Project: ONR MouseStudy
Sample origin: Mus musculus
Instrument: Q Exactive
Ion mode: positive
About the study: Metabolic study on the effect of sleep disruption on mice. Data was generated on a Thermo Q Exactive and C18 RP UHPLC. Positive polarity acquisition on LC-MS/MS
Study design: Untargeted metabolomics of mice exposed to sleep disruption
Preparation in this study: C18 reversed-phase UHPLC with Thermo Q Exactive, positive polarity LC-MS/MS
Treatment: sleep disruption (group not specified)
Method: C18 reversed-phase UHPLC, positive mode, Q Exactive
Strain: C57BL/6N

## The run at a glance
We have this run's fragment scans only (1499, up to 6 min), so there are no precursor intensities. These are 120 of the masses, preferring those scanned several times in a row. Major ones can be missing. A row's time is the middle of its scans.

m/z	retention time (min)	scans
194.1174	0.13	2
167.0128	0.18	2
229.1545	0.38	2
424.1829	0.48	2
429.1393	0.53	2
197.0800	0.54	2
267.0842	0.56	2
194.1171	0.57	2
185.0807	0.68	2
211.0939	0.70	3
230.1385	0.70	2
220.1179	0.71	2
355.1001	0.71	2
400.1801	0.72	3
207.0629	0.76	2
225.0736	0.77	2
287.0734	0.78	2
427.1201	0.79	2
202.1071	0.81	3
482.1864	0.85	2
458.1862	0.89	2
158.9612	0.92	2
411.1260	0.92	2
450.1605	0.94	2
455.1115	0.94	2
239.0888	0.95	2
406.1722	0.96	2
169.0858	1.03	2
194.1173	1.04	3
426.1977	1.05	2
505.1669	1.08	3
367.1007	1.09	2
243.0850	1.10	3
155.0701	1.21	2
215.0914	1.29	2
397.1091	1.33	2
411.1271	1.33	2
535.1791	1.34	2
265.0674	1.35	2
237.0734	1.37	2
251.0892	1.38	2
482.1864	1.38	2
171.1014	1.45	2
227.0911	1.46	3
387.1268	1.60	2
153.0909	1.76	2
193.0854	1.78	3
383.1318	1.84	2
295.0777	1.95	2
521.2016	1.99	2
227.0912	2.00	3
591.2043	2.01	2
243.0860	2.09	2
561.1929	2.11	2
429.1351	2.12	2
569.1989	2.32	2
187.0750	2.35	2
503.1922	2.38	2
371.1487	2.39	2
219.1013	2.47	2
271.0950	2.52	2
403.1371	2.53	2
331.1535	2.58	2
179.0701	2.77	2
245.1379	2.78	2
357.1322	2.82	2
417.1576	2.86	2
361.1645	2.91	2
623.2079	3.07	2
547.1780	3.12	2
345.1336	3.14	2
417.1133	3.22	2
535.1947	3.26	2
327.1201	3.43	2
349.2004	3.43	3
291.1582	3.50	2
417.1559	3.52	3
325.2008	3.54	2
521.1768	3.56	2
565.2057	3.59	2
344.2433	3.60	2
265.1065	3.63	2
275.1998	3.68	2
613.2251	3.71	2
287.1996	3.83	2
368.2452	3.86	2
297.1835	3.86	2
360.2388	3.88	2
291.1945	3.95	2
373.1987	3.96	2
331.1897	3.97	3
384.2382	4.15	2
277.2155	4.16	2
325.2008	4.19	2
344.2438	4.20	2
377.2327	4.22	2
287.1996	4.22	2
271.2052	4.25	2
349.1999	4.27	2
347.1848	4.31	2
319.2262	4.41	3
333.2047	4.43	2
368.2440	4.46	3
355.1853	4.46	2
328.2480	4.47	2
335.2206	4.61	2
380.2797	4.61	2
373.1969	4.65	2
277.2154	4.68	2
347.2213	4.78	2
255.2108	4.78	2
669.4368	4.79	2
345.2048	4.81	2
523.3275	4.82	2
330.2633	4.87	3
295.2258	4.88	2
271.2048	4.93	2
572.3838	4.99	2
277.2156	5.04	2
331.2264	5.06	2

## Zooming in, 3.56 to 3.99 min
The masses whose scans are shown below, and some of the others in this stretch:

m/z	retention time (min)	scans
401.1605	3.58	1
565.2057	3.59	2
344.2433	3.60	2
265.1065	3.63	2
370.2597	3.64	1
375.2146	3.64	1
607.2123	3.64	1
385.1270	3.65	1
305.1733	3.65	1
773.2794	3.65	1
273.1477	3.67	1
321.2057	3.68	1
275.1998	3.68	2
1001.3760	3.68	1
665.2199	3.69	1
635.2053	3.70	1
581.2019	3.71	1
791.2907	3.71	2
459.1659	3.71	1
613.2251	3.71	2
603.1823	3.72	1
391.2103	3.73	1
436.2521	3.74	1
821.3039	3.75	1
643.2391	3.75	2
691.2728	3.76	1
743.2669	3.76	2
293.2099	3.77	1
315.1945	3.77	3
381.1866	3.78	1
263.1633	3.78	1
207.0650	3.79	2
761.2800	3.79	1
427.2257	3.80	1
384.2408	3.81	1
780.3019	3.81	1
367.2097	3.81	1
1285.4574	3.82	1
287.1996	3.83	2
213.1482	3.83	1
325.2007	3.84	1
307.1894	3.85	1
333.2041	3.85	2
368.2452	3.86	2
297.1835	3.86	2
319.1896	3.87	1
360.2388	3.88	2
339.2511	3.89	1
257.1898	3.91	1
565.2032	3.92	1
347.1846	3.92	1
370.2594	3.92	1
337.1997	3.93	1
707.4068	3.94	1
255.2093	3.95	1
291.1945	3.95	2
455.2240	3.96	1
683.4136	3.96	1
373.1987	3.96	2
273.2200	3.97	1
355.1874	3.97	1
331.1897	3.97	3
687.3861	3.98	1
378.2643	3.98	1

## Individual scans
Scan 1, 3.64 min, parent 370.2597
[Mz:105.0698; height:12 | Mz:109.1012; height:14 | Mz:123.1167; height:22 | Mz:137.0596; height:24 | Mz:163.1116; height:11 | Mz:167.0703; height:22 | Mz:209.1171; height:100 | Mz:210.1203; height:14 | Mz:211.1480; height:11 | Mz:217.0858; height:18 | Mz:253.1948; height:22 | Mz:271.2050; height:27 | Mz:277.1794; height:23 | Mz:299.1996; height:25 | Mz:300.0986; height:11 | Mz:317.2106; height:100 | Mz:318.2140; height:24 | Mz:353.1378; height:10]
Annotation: C20H36NO5+; most likely C20H32O5 as [M+NH4]+. No structure assigned. This scan alone may not settle the call.
Peak formulas, by exact mass:
  105.0698: C8H9+
  109.1012: C8H13+
  123.1167: C9H15+
  163.1116: C11H15O+
  167.0703: C9H11O3+
  209.1171: C12H17O3+
  253.1948: C19H25+
  271.2050: C19H27O+
  277.1794: C17H25O3+
  299.1996: C20H27O2+
  317.2106: C20H29O3+

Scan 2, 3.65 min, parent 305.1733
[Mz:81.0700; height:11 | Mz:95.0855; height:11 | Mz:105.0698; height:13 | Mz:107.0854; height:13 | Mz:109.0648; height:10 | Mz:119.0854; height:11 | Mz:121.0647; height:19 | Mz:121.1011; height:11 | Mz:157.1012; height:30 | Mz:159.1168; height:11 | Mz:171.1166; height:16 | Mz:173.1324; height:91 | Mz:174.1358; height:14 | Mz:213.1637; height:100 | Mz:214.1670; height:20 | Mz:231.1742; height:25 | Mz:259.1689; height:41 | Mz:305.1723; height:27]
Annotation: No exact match. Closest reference: Gibberellin A12, C=C1CC23CC1CCC2C1(C)CCCC(C)(C(=O)O)C1C3C(=O)O ([M+H]+ 333.2060), shifted by -28.0313 (-C2H4). So [M+H]+ of C18H24O4. The link is tentative.
Peak formulas, by exact mass:
  81.0700: C6H9+
  95.0855: C7H11+
  105.0698: C8H9+
  107.0854: C8H11+
  119.0854: C9H11+
  121.1011: C9H13+
  157.1012: C12H13+
  159.1168: C12H15+
  171.1166: C13H15+
  173.1324: C13H17+
  213.1637: C16H21+
  231.1742: C16H23O+
  259.1689: C17H23O2+
  305.1723: precursor

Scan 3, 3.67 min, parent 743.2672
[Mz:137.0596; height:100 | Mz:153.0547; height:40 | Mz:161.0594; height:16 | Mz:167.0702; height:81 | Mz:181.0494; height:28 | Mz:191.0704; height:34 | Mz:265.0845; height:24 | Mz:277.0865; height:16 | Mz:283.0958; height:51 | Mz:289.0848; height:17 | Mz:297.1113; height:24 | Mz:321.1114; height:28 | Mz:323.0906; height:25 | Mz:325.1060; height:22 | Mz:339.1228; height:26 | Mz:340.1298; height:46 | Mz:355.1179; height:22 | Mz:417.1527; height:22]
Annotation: Tentative composition C41H43O13+. Another ion of the same compound would help confirm this.
Peak formulas, by exact mass:
  153.0547: C8H9O3+
  161.0594: C10H9O2+
  167.0702: C9H11O3+
  181.0494: C9H9O4+
  191.0704: C11H11O3+
  265.0845: C17H13O3+
  277.0865: C18H13O3+
  283.0958: C17H15O4+
  289.0848: C19H13O3+
  297.1113: C18H17O4+
  321.1114: C20H17O4+
  323.0906: C19H15O5+
  325.1060: C19H17O5+
  339.1228: C20H19O5+
  340.1298: C20H20O5+•
  355.1179: C20H19O6+
  417.1527: C22H25O8+

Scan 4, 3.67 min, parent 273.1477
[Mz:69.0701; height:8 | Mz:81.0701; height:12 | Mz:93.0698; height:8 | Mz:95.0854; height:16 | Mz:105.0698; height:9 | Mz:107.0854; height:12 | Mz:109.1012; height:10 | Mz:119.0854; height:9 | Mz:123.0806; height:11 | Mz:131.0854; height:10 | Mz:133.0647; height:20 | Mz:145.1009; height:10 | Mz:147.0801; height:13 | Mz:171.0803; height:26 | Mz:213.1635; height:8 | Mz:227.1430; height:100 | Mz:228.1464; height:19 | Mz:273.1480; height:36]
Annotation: The ion is C17H21O3+.
Peak formulas, by exact mass:
  69.0701: C5H9+
  81.0701: C6H9+
  93.0698: C7H9+
  95.0854: C7H11+
  105.0698: C8H9+
  107.0854: C8H11+
  109.1012: C8H13+
  119.0854: C9H11+
  123.0806: C8H11O+
  131.0854: C10H11+
  133.0647: C9H9O+
  145.1009: C11H13+
  147.0801: C10H11O+
  171.0803: C12H11O+
  227.1430: C16H19O+
  273.1480: precursor

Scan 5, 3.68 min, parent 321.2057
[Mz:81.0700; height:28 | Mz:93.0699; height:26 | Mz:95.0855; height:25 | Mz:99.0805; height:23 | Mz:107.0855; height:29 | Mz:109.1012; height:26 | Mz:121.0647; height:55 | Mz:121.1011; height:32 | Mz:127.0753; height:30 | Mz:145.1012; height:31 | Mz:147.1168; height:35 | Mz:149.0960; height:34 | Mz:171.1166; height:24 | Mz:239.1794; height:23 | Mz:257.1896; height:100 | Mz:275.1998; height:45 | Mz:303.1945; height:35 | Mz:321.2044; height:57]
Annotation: Level 3: related to the [M+H-2H2O]+ ion of a known compound, CC1CCC2(CO)C(C(=O)O)=CCCC2C1(C)CCC(CO)CCO, with +O -CH2 (+1.9793 Da). Ion formula C19H29O4+. The scaffold is a hypothesis.
Peak formulas, by exact mass:
  81.0700: C6H9+
  93.0699: C7H9+
  95.0855: C7H11+
  107.0855: C8H11+
  109.1012: C8H13+
  121.1011: C9H13+
  145.1012: C11H13+
  147.1168: C11H15+
  149.0960: C10H13O+
  171.1166: C13H15+
  239.1794: C18H23+
  257.1896: C18H25O+
  275.1998: C18H27O2+
  303.1945: C19H27O3+
  321.2044: precursor

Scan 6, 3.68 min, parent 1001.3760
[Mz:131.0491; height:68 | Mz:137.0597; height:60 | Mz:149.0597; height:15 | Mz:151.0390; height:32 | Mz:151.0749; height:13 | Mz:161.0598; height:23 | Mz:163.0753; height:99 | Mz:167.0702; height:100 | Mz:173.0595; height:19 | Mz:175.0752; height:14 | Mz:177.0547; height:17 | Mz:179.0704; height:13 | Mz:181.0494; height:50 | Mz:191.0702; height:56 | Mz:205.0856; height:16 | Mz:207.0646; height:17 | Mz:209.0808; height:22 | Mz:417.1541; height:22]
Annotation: Unassigned.

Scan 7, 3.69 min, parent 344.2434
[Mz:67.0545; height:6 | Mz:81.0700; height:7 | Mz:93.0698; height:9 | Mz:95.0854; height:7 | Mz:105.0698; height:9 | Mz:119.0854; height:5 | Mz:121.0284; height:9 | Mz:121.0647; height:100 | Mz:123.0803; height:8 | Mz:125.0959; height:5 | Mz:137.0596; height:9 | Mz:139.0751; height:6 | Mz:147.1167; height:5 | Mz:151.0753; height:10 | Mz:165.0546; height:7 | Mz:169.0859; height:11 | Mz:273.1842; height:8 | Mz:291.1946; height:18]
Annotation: C18H34NO5+; most likely C18H30O5 as [M+NH4]+. No structure assigned.
Peak formulas, by exact mass:
  67.0545: C5H7+
  81.0700: C6H9+
  93.0698: C7H9+
  95.0854: C7H11+
  105.0698: C8H9+
  119.0854: C9H11+
  121.0284: C7H5O2+
  123.0803: C8H11O+
  125.0959: C8H13O+
  139.0751: C8H11O2+
  147.1167: C11H15+
  151.0753: C9H11O2+
  165.0546: C9H9O3+
  169.0859: C9H13O3+
  273.1842: C18H25O2+
  291.1946: C18H27O3+

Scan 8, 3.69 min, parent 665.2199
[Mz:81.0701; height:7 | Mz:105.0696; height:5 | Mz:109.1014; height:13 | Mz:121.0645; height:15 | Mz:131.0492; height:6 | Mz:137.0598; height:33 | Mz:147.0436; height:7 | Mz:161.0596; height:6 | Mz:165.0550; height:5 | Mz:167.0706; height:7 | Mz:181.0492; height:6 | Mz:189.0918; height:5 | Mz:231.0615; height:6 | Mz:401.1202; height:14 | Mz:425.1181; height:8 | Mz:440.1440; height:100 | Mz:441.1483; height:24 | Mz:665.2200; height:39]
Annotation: C33H38NaO13+; most likely C33H38O13 as [M+Na]+. No structure assigned. Class: Furanoid lignans.
Peak formulas, by exact mass:
  81.0701: C6H9+
  105.0696: C8H9+
  109.1014: C8H13+
  131.0492: C9H7O+
  147.0436: C9H7O2+
  161.0596: C10H9O2+
  165.0550: C9H9O3+
  167.0706: C9H11O3+
  181.0492: C9H9O4+
  189.0918: C12H13O2+
  231.0615: C11H12NaO4+
  401.1202: C19H22NaO8+
  440.1440: C22H25NaO8+•
  665.2200: precursor

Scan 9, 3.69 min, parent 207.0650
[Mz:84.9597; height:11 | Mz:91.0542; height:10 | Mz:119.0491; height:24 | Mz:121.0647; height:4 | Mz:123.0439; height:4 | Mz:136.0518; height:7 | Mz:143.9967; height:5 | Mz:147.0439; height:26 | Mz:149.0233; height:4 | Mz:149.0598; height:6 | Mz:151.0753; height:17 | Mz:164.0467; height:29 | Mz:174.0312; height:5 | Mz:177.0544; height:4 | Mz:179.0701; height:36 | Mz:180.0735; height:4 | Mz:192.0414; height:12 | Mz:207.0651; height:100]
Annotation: The ion is C11H11O4+.
Peak formulas, by exact mass:
  91.0542: C7H7+
  119.0491: C8H7O+
  123.0439: C7H7O2+
  136.0518: C8H8O2+•
  147.0439: C9H7O2+
  149.0233: C8H5O3+
  149.0598: C9H9O2+
  151.0753: C9H11O2+
  164.0467: C9H8O3+•
  174.0312: C10H6O3+•
  177.0544: C10H9O3+
  179.0701: C10H11O3+
  192.0414: C10H8O4+•
  207.0651: precursor

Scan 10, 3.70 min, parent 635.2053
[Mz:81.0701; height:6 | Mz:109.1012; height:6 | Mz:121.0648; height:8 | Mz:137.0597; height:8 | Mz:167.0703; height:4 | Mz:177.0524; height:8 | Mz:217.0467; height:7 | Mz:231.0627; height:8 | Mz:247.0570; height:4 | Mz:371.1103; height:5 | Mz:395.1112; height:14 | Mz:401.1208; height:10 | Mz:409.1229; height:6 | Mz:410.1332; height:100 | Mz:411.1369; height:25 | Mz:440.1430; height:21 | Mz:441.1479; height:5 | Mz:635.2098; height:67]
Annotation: C32H36NaO12+; most likely C32H36O12 as [M+Na]+. No structure assigned. Class: Furanoid lignans.
Peak formulas, by exact mass:
  81.0701: C6H9+
  109.1012: C8H13+
  167.0703: C9H11O3+
  177.0524: C8H10NaO3+
  217.0467: C10H10NaO4+
  231.0627: C11H12NaO4+
  247.0570: C11H12NaO5+
  371.1103: C18H20NaO7+
  401.1208: C19H22NaO8+
  410.1332: C21H23NaO7+•
  440.1430: C22H25NaO8+•
  635.2098: precursor
Possible structures for C32H36O12 [M+Na]+ (probability):
  COc1cc(C2OCC3C(c4cc(OC)c(OC(CO)C(=O)c5cc(OC)c(O)c(OC)c5)c(OC)c4)OCC23)ccc1O (in silico): 0.10
  other: 0.90

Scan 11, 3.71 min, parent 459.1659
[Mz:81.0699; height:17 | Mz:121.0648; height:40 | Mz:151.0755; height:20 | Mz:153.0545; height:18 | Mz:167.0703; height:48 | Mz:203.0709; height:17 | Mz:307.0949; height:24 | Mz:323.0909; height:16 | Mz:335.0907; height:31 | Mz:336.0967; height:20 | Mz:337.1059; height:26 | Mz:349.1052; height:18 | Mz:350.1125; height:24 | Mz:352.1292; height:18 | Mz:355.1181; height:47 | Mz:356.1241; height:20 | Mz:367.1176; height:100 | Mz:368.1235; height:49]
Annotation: The ion is C24H27O9+.
Peak formulas, by exact mass:
  81.0699: C6H9+
  151.0755: C9H11O2+
  153.0545: C8H9O3+
  167.0703: C9H11O3+
  203.0709: C12H11O3+
  307.0949: C19H15O4+
  323.0909: C19H15O5+
  337.1059: C20H17O5+
  349.1052: C21H17O5+
  352.1292: C21H20O5+•
  355.1181: C20H19O6+
  367.1176: C21H19O6+

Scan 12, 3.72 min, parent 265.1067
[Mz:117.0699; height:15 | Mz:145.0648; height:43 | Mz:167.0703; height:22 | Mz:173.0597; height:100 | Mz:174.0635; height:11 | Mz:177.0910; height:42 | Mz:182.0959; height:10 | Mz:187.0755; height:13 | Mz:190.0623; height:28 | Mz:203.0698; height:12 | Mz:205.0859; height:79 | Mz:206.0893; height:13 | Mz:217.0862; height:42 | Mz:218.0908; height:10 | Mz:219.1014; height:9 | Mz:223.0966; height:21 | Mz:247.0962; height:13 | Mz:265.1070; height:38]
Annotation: The ion is C14H17O5+.
Peak formulas, by exact mass:
  117.0699: C9H9+
  145.0648: C10H9O+
  167.0703: C9H11O3+
  173.0597: C11H9O2+
  177.0910: C11H13O2+
  187.0755: C12H11O2+
  190.0623: C11H10O3+•
  203.0698: C12H11O3+
  205.0859: C12H13O3+
  217.0862: C13H13O3+
  219.1014: C13H15O3+
  223.0966: C12H15O4+
  247.0962: C14H15O4+
  265.1070: precursor

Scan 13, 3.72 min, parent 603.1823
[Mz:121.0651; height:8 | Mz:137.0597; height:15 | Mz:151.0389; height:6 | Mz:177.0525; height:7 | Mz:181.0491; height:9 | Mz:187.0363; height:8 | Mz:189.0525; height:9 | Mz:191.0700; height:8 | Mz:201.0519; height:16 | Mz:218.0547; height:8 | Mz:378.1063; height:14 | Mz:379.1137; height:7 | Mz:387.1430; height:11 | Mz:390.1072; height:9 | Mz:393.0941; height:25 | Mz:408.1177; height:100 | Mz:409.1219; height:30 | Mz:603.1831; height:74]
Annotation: C31H32NaO11+; most likely C31H32O11 as [M+Na]+. No structure assigned. Class: 2-arylbenzofuran flavonoids.
Peak formulas, by exact mass:
  151.0389: C8H7O3+
  177.0525: C8H10NaO3+
  181.0491: C9H9O4+
  187.0363: C9H8NaO3+
  189.0525: C9H10NaO3+
  191.0700: C11H11O3+
  201.0519: C10H10NaO3+
  378.1063: C20H19NaO6+•
  379.1137: C20H20NaO6+
  393.0941: C20H18NaO7+
  408.1177: C21H21NaO7+•
  603.1831: precursor
Possible structures for C31H32O11 [M+Na]+ (probability):
  COc1cc(C(=O)C(CO)Oc2c(OC)cc(C3Oc4c(OC)cc(C=CC=O)cc4C3CO)cc2OC)ccc1O (in silico): 0.16
  other: 0.84

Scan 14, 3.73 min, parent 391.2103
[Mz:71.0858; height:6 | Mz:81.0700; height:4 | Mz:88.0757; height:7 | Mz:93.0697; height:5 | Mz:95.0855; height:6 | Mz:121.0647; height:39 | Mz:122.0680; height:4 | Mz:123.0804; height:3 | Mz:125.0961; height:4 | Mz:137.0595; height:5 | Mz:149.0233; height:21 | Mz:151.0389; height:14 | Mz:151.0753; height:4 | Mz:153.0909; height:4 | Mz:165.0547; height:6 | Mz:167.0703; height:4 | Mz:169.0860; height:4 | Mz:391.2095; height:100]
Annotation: Tentative composition C22H31O6+.
Peak formulas, by exact mass:
  71.0858: C5H11+
  81.0700: C6H9+
  93.0697: C7H9+
  95.0855: C7H11+
  123.0804: C8H11O+
  125.0961: C8H13O+
  149.0233: C8H5O3+
  151.0389: C8H7O3+
  151.0753: C9H11O2+
  153.0909: C9H13O2+
  165.0547: C9H9O3+
  167.0703: C9H11O3+
  169.0860: C9H13O3+
  391.2095: precursor

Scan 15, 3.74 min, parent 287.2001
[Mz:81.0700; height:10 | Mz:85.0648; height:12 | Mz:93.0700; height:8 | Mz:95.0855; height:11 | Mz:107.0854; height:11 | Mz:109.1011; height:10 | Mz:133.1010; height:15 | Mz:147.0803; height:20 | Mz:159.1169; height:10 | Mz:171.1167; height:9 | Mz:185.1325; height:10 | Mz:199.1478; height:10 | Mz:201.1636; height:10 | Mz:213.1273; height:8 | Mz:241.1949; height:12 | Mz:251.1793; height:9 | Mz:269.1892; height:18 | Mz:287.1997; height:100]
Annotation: The ion is C19H27O2+.
Peak formulas, by exact mass:
  81.0700: C6H9+
  85.0648: C5H9O+
  93.0700: C7H9+
  95.0855: C7H11+
  107.0854: C8H11+
  109.1011: C8H13+
  133.1010: C10H13+
  147.0803: C10H11O+
  159.1169: C12H15+
  171.1167: C13H15+
  185.1325: C14H17+
  199.1478: C15H19+
  201.1636: C15H21+
  213.1273: C15H17O+
  241.1949: C18H25+
  251.1793: C19H23+
  269.1892: C19H25O+
  287.1997: precursor

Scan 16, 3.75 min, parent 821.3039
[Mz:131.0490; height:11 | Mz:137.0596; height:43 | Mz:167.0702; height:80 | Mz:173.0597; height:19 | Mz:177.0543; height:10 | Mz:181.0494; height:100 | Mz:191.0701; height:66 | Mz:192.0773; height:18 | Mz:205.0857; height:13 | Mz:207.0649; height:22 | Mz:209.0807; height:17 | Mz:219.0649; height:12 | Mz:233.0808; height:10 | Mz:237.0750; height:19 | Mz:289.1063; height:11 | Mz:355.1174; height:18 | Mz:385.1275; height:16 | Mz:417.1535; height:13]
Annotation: Tentative composition C43H49O16+.
Peak formulas, by exact mass:
  131.0490: C9H7O+
  167.0702: C9H11O3+
  173.0597: C11H9O2+
  177.0543: C10H9O3+
  181.0494: C9H9O4+
  191.0701: C11H11O3+
  192.0773: C11H12O3+•
  205.0857: C12H13O3+
  207.0649: C11H11O4+
  209.0807: C11H13O4+
  219.0649: C12H11O4+
  233.0808: C13H13O4+
  237.0750: C12H13O5+
  289.1063: C16H17O5+
  355.1174: C20H19O6+
  385.1275: C21H21O7+
  417.1535: C22H25O8+

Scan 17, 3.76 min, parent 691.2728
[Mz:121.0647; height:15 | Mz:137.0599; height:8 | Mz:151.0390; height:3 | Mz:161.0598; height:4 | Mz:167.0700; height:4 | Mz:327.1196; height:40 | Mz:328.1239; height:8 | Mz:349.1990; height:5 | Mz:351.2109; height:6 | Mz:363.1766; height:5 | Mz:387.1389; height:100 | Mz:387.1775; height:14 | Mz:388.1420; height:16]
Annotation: Tentative composition C36H44NaO12+.

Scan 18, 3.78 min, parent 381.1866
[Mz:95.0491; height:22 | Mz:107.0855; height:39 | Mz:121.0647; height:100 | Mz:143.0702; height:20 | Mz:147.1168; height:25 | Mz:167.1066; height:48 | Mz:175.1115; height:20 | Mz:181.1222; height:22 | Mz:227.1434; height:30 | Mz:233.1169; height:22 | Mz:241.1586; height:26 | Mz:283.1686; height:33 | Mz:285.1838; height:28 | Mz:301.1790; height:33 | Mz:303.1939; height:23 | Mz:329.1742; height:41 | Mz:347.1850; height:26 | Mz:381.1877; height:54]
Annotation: By mass alone: 147.1168 C11H15+, 143.0702 C7H11O3+, 107.0855 C8H11+, 95.0491 C6H7O+.

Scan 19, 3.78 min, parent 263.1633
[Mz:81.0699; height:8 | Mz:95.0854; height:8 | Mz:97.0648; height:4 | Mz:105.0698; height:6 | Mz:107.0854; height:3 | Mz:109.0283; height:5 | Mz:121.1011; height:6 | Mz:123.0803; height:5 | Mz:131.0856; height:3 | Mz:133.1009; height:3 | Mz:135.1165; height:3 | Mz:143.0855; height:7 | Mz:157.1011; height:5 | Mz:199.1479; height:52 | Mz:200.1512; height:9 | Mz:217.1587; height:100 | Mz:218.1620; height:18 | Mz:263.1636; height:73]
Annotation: The ion is C16H23O3+.
Peak formulas, by exact mass:
  81.0699: C6H9+
  95.0854: C7H11+
  97.0648: C6H9O+
  105.0698: C8H9+
  109.0283: C6H5O2+
  121.1011: C9H13+
  123.0803: C8H11O+
  143.0855: C11H11+
  157.1011: C12H13+
  199.1479: C15H19+
  217.1587: C15H21O+
  263.1636: precursor

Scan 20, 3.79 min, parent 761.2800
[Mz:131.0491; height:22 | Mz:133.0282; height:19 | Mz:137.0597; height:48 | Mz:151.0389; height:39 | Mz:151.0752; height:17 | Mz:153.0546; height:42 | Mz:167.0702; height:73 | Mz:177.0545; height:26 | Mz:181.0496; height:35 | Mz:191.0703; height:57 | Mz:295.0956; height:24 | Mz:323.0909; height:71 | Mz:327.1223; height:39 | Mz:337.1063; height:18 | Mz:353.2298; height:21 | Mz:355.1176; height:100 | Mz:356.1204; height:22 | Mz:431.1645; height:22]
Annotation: C41H45O14+; most likely C41H44O14 as [M+H]+. No structure assigned.
Peak formulas, by exact mass:
  131.0491: C9H7O+
  133.0282: C8H5O2+
  151.0389: C8H7O3+
  151.0752: C9H11O2+
  153.0546: C8H9O3+
  167.0702: C9H11O3+
  177.0545: C10H9O3+
  181.0496: C9H9O4+
  191.0703: C11H11O3+
  295.0956: C18H15O4+
  323.0909: C19H15O5+
  327.1223: C19H19O5+
  337.1063: C20H17O5+
  355.1176: C20H19O6+
  431.1645: C30H23O3+

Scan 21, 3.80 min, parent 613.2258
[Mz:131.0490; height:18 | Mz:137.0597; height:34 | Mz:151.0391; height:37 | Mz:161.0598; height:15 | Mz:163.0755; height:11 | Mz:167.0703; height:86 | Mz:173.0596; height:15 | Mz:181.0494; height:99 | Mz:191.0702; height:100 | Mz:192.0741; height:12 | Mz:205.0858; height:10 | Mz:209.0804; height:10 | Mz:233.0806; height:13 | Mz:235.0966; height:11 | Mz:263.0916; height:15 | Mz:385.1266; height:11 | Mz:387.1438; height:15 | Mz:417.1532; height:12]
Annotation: Elutes with scan 10, and together they fit one molecule, C32H36O12, as [M+Na]+ there and [M+H]+ here. So this ion is probably C32H37O12+.
Peak formulas, by exact mass:
  131.0490: C9H7O+
  151.0391: C8H7O3+
  161.0598: C10H9O2+
  163.0755: C10H11O2+
  167.0703: C9H11O3+
  173.0596: C11H9O2+
  181.0494: C9H9O4+
  191.0702: C11H11O3+
  205.0858: C12H13O3+
  209.0804: C11H13O4+
  233.0806: C13H13O4+
  235.0966: C13H15O4+
  263.0916: C14H15O5+
  385.1266: C21H21O7+
  387.1438: C21H23O7+
  417.1532: C22H25O8+

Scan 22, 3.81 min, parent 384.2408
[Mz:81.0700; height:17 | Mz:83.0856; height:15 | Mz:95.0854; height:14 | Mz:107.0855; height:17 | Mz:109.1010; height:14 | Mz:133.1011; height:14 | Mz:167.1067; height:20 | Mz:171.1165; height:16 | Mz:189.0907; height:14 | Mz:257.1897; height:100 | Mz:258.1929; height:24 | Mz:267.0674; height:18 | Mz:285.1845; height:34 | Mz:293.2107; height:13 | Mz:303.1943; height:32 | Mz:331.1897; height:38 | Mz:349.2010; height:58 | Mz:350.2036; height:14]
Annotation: By mass alone: 171.1165 C13H15+, 133.1011 C10H13+, 109.1010 C8H13+, 107.0855 C8H11+, 95.0854 C7H11+, 83.0856 C6H11+, 81.0700 C6H9+.

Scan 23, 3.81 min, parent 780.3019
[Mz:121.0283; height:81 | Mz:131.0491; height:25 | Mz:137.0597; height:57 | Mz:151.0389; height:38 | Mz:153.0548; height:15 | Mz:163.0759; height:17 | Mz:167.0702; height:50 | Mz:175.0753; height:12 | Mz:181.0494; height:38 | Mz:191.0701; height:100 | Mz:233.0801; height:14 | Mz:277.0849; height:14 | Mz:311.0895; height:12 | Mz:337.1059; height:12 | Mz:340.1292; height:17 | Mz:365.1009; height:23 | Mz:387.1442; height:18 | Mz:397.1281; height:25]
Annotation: By mass alone: 153.0548 C8H9O3+.

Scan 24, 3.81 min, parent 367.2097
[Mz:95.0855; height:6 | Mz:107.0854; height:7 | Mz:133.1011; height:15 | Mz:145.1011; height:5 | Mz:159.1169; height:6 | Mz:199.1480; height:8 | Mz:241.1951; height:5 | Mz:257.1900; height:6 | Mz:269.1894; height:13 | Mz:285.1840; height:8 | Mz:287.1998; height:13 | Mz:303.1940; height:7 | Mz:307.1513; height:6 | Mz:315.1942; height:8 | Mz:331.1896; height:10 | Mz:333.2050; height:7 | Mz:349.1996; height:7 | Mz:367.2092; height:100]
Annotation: The ion is C20H31O6+.
Peak formulas, by exact mass:
  95.0855: C7H11+
  107.0854: C8H11+
  133.1011: C10H13+
  145.1011: C11H13+
  159.1169: C12H15+
  199.1480: C15H19+
  241.1951: C18H25+
  257.1900: C18H25O+
  269.1894: C19H25O+
  285.1840: C19H25O2+
  287.1998: C19H27O2+
  303.1940: C19H27O3+
  331.1896: C20H27O4+
  349.1996: C20H29O5+
  367.2092: precursor

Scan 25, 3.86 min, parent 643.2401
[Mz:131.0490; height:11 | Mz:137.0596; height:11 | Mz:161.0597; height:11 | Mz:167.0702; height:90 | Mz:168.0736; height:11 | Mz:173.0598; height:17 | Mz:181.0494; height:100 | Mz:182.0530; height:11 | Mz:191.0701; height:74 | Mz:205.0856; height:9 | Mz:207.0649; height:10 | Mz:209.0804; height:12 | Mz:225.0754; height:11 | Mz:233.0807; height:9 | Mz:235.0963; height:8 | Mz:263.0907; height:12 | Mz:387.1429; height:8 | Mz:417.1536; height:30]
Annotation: Elutes with scan 8, and together they fit one molecule, C33H38O13, as [M+Na]+ there and [M+H]+ here. The ion is then C33H39O13+.
Peak formulas, by exact mass:
  131.0490: C9H7O+
  161.0597: C10H9O2+
  167.0702: C9H11O3+
  173.0598: C11H9O2+
  181.0494: C9H9O4+
  191.0701: C11H11O3+
  205.0856: C12H13O3+
  207.0649: C11H11O4+
  209.0804: C11H13O4+
  225.0754: C11H13O5+
  233.0807: C13H13O4+
  235.0963: C13H15O4+
  263.0907: C14H15O5+
  387.1429: C21H23O7+
  417.1536: C22H25O8+

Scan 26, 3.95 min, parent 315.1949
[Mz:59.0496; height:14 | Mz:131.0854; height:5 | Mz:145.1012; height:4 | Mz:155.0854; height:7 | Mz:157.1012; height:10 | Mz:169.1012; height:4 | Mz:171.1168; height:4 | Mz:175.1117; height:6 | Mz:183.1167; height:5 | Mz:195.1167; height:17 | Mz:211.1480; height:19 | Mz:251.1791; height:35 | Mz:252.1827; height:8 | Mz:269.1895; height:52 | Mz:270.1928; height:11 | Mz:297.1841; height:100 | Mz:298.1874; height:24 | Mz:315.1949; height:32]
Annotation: The ion is C20H27O3+. Class: Prenol lipids.
Peak formulas, by exact mass:
  59.0496: C3H7O+
  131.0854: C10H11+
  145.1012: C11H13+
  155.0854: C12H11+
  157.1012: C12H13+
  169.1012: C13H13+
  175.1117: C12H15O+
  183.1167: C14H15+
  195.1167: C15H15+
  211.1480: C16H19+
  251.1791: C19H23+
  269.1895: C19H25O+
  297.1841: C20H25O2+
  315.1949: precursor

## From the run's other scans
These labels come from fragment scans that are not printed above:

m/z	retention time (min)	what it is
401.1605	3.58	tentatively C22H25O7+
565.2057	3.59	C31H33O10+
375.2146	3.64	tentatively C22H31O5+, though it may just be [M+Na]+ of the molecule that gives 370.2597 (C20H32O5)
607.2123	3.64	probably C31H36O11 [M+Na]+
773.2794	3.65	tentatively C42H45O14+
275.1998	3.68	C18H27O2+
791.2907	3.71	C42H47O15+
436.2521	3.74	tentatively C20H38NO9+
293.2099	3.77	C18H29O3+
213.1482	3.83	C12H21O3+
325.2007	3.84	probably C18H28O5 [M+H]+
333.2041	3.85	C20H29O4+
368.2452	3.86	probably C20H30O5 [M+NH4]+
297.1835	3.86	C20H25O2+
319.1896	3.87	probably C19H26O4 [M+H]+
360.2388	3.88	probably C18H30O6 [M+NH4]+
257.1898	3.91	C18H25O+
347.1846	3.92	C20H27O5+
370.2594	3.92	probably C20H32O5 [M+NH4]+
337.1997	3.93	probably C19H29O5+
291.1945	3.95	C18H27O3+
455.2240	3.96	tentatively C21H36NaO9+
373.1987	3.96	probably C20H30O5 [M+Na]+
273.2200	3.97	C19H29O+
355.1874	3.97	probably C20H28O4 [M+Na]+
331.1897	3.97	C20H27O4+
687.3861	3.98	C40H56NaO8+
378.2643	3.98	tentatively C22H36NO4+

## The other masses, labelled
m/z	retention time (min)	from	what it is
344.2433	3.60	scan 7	probably C18H30O5 [M+NH4]+
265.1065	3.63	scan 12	C14H17O5+
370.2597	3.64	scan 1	probably C20H32O5 [M+NH4]+
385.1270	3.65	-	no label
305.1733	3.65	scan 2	probably C18H24O4 [M+H]+
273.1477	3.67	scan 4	C17H21O3+
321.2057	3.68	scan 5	C19H29O4+
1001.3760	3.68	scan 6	no label
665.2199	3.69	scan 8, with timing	probably [M+Na]+ of the molecule that gives 643.2391 (C33H38O13)
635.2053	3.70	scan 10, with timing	probably [M+Na]+ of the molecule that gives 613.2251 (C32H36O12)
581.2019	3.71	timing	probably [M+H]+ of the molecule that gives 603.1823 (C31H32O11)
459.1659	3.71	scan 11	C24H27O9+
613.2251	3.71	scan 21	probably C32H36O12 [M+H]+
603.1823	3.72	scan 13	probably C31H32O11 [M+Na]+
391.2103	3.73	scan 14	tentatively C22H31O6+
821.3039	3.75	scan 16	tentatively C43H49O16+
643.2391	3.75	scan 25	probably C33H38O13 [M+H]+
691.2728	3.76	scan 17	tentatively C36H44NaO12+
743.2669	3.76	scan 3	tentatively C41H43O13+
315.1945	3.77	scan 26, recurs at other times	C20H27O3+ (perhaps background, or a peak's tail)
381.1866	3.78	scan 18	no label
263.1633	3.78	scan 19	C16H23O3+
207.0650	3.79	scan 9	C11H11O4+
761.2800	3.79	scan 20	probably C41H44O14 [M+H]+
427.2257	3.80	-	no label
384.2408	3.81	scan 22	no label
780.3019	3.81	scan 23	no label
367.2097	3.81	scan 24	C20H31O6+
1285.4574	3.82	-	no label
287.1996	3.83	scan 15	C19H27O2+
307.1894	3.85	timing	probably [M+H-H2O]+ of the molecule that gives 325.2007 (C18H28O5)
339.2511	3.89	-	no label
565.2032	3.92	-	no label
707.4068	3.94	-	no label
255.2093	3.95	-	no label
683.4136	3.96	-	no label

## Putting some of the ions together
- At 3.71 min, 2 masses probably come from one molecule, C32H36O12: 613.2251 [M+H]+ and 635.2053 [M+Na]+.
- At 3.72 min, 2 masses probably come from one molecule, C31H32O11: 603.1823 [M+Na]+ and 581.2019 [M+H]+.
- At 3.75 min, 2 masses probably come from one molecule, C33H38O13: 643.2391 [M+H]+ and 665.2199 [M+Na]+.
- At 3.84 min, 2 masses probably come from one molecule, C18H28O5: 325.2007 [M+H]+ and 307.1894 [M+H-H2O]+.